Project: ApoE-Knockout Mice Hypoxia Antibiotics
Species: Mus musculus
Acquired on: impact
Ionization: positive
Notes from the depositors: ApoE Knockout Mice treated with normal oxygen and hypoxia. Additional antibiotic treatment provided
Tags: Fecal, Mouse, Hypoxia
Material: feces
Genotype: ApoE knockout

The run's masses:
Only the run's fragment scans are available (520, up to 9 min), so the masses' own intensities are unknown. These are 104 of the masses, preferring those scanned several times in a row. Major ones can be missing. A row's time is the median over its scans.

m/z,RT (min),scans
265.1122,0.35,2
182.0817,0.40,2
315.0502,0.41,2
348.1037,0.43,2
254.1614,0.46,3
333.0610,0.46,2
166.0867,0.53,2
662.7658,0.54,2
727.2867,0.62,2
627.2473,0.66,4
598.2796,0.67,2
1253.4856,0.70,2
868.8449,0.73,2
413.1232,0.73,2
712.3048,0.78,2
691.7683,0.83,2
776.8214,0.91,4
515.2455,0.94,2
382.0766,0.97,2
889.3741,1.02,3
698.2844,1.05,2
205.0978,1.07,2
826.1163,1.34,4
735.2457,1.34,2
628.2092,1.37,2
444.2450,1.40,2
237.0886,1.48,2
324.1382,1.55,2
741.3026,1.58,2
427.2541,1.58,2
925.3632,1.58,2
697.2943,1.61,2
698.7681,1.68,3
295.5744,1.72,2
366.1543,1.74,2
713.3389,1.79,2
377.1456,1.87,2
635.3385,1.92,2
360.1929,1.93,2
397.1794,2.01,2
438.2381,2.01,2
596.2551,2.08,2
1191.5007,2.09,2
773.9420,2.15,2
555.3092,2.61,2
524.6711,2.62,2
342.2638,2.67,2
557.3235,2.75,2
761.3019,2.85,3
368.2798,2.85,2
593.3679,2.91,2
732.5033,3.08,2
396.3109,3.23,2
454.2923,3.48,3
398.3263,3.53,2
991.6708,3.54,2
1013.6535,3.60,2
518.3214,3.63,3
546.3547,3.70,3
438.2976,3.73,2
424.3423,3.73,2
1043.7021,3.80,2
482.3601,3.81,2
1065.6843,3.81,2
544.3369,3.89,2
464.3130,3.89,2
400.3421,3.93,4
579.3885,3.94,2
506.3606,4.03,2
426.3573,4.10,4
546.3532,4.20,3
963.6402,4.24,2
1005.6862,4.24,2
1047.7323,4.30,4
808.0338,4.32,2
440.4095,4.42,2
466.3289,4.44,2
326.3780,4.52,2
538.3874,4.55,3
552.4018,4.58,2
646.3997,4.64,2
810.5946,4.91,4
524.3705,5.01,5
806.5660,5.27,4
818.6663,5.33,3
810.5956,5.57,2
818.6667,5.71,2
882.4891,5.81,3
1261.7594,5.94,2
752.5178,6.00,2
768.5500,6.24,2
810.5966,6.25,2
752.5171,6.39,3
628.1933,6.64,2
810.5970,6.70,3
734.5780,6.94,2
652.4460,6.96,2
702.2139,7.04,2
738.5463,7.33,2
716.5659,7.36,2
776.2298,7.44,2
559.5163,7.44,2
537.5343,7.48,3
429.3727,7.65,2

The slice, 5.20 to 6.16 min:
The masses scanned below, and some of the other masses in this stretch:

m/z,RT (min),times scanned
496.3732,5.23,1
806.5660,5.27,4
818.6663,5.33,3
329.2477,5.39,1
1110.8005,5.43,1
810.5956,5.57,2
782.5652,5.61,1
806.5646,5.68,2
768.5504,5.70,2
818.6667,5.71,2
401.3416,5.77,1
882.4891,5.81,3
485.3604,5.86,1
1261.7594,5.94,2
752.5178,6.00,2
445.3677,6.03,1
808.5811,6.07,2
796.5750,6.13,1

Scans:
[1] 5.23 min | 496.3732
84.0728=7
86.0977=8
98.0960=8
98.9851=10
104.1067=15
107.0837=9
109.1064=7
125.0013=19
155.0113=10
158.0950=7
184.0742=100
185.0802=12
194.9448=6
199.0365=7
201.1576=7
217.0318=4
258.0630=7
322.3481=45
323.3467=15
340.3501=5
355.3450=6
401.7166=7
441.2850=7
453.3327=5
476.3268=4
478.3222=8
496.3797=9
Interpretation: Ion formula probably C25H55NO6P+.
Chance of each structure for C25H54NO6P [M+H]+: 1-O-hexadecyl-2-C-methyl-3-phosphatidylcholine, CCCCCCCCCCCCCCCCOCC(C)(O)COP(=O)([O-])OCC[N+](C)(C)C 0.09; other 0.91
Annotated peaks: m/z 86.0977 C5H12N+; m/z 98.0960 C6H12N+; m/z 98.9851 H4O4P+; m/z 104.1067 C5H14NO+; m/z 155.0113 C3H8O5P+; m/z 184.0742 C5H15NO4P+; m/z 199.0365 C5H12O6P+; m/z 322.3481 C22H44N+; m/z 453.3327 C23H50O6P+ (loss of C2H5N); m/z 496.3797 C25H55NO6P+ precursor

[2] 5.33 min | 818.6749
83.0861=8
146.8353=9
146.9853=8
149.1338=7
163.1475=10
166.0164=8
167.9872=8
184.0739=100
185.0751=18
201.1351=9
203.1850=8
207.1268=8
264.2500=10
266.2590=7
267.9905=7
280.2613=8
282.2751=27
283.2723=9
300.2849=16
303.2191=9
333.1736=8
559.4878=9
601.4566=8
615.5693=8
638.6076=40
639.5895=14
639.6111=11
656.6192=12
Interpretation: Neutral losses: C6H10O5 to 656.6192. Fragments with one fitting formula: 83.0861 C6H11+. No formula scored well. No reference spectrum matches.

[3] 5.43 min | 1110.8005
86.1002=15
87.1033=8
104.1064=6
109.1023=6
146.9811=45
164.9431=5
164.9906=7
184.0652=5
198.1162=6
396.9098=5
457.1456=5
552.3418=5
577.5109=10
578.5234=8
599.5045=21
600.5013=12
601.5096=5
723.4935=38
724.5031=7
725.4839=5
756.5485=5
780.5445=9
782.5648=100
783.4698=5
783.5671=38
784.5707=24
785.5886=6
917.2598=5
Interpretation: Fragments with one fitting formula: 109.1023 C8H13+, 104.1064 C5H14NO+. No formula scored well. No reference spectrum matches.

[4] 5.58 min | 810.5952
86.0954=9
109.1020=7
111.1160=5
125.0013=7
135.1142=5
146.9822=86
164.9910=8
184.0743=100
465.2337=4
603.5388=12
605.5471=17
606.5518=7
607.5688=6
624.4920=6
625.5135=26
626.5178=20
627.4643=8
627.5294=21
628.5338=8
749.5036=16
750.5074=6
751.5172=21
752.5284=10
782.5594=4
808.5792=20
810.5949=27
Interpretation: Probably PC 38:4, C46H84NO8P, as [M+H]+.
Annotated peaks: m/z 86.0954 C5H12N+; m/z 109.1020 C8H13+; m/z 111.1160 C8H15+; m/z 603.5388 C39H71O4+; m/z 607.5688 C39H75O4+; m/z 624.4920 C33H71NO7P+; m/z 625.5135 C34H74O7P+; m/z 626.5178 C40H68NO4+; m/z 752.5284 C42H75NO8P+ (loss of C4H10); m/z 810.5949 C46H85NO8P+ precursor

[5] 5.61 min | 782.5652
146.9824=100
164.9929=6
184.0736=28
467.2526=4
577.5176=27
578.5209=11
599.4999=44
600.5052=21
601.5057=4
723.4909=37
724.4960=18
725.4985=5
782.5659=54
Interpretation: Probably PC 34:1, C42H82NO8P, as [M+Na]+.
Annotated peaks: m/z 146.9824 C2H5NaO4P+; m/z 164.9929 C2H7NaO5P+; m/z 467.2526 C23H41NaO6P+; m/z 723.4909 C39H73NaO8P+ (loss of C3H9N); m/z 782.5659 C42H82NNaO8P+ precursor

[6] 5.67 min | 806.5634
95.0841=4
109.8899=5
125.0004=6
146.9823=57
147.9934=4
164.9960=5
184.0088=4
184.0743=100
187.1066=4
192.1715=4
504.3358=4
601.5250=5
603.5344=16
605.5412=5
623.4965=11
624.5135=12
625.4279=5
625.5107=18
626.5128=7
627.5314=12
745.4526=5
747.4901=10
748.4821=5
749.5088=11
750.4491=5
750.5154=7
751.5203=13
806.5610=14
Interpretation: Tentatively the lipid PC 38:6 (C46H80NO8P, [M+H]+).
Annotated peaks: m/z 125.0004 C2H6O4P+; m/z 164.9960 C4H6O5P+; m/z 184.0743 C5H15NO4P+; m/z 603.5344 C39H71O4+; m/z 625.4279 C35H62O7P+; m/z 749.5088 C43H74O8P+ (loss of C3H7N); m/z 751.5203 C42H74NO8P+•; m/z 806.5610 C46H81NO8P+ precursor

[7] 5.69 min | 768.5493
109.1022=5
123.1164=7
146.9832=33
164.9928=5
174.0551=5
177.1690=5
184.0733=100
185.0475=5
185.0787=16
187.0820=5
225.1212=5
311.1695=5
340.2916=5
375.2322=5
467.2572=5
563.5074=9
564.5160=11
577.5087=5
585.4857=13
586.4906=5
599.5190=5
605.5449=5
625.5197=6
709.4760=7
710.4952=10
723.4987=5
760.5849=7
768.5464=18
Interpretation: C43H79NO8P+; most likely C43H78NO8P as [M+H]+. No structure assigned.
Annotated peaks: m/z 109.1022 C8H13+; m/z 123.1164 C9H15+; m/z 146.9832 C4H4O4P+; m/z 174.0551 C10H8NO2+; m/z 184.0733 C5H15NO4P+; m/z 467.2572 C25H40O6P+; m/z 585.4857 C38H65O4+; m/z 599.5190 C36H72O4P+; m/z 709.4760 C40H70O8P+ (loss of C3H9N); m/z 723.4987 C41H72O8P+ (loss of C2H7N); m/z 768.5464 C43H79NO8P+ precursor

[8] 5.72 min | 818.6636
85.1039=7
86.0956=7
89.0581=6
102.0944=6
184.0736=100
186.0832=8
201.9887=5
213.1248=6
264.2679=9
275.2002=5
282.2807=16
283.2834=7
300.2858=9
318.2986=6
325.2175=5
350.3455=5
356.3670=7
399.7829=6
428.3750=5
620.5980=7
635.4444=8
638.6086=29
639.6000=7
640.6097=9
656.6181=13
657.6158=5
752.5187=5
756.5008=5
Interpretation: C46H93NO8P+; most likely C46H92NO8P as [M+H]+. No structure assigned.
Annotated peaks: m/z 86.0956 C5H12N+; m/z 184.0736 C5H15NO4P+; m/z 201.9887 C6H5NO5P+; m/z 213.1248 C8H22O4P+; m/z 264.2679 C18H34N+; m/z 275.2002 C18H27O2+; m/z 282.2807 C18H36NO+; m/z 318.2986 C18H40NO3+; m/z 325.2175 C22H29O2+; m/z 428.3750 C25H50NO4+; m/z 620.5980 C40H78NO3+; m/z 638.6086 C40H80NO4+; m/z 656.6181 C40H82NO5+; m/z 657.6158 C44H81O3+

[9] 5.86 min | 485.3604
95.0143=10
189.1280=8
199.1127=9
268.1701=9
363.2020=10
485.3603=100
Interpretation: Ion formula probably C29H50NaO4+. Another ion of the same compound would help confirm this.

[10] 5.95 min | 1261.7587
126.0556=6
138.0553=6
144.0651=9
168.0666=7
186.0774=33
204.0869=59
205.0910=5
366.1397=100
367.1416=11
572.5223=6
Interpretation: Fragments with one fitting formula: 144.0651 C6H10NO3+, 126.0556 C6H8NO2+. No formula scored well. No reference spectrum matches.

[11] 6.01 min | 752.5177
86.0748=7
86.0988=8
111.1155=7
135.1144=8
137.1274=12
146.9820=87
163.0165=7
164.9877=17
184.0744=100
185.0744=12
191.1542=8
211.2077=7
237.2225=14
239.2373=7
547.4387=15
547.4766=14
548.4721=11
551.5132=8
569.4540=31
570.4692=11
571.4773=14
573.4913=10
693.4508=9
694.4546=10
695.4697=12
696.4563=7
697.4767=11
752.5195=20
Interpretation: C42H75NO8P+; most likely C42H74NO8P as [M+H]+. No structure assigned. A better scan would help confirm this.
Annotated peaks: m/z 163.0165 C5H8O4P+; m/z 237.2225 C16H29O+; m/z 239.2373 C16H31O+; m/z 547.4387 C34H59O5+; m/z 693.4508 C39H66O8P+ (loss of C3H9N); m/z 694.4546 C39H67O8P+•; m/z 695.4697 C39H68O8P+ (loss of C3H7N); m/z 696.4563 C38H67NO8P+ (loss of C4H8); m/z 697.4767 C39H70O8P+ (loss of C3H5N); m/z 752.5195 C42H75NO8P+ precursor

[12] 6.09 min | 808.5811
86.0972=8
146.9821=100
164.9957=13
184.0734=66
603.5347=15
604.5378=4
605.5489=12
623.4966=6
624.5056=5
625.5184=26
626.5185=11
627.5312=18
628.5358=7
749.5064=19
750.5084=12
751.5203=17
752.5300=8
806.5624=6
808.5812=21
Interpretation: Tentatively the lipid PC 36:2 (C44H84NO8P, [M+Na]+). A better scan would help confirm this.
Annotated peaks: m/z 86.0972 C5H12N+; m/z 146.9821 C2H5NaO4P+; m/z 624.5056 C35H72NNaO4P+; m/z 749.5064 C41H75NaO8P+ (loss of C3H9N); m/z 750.5084 C40H74NNaO8P+ (loss of C4H10); m/z 751.5203 C41H77NaO8P+ (loss of C3H7N); m/z 808.5812 C44H84NNaO8P+ precursor

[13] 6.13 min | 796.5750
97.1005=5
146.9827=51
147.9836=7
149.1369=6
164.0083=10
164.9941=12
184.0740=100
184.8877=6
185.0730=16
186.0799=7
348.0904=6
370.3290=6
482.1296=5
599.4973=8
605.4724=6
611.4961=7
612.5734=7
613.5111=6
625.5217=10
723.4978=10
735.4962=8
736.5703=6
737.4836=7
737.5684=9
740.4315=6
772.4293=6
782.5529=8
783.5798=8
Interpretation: Ion formula probably C45H81NO8P+. The selected precursor is its M+2 isotope peak.

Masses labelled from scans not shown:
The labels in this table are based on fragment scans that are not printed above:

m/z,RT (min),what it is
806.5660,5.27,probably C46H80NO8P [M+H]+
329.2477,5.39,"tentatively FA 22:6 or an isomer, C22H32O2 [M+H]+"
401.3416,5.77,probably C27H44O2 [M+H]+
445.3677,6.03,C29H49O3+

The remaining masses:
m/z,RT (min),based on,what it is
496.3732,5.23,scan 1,tentatively C25H55NO6P+
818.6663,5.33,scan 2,unknown
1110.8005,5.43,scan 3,unknown
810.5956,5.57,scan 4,"likely PC 38:4, C46H84NO8P [M+H]+"
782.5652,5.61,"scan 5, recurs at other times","likely PC 34:1, C42H82NO8P [M+Na]+ (perhaps background, or a peak's tail)"
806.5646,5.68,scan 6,"tentatively PC 38:6, C46H80NO8P [M+H]+"
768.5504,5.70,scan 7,probably C43H78NO8P [M+H]+
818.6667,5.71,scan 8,probably C46H92NO8P [M+H]+
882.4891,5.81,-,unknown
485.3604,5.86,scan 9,tentatively C29H50NaO4+
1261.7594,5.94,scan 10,unknown
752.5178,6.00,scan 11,probably C42H74NO8P [M+H]+
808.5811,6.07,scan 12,"tentatively PC 36:2, C44H84NO8P [M+Na]+"
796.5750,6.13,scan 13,perhaps an isotope peak of C45H81NO8P+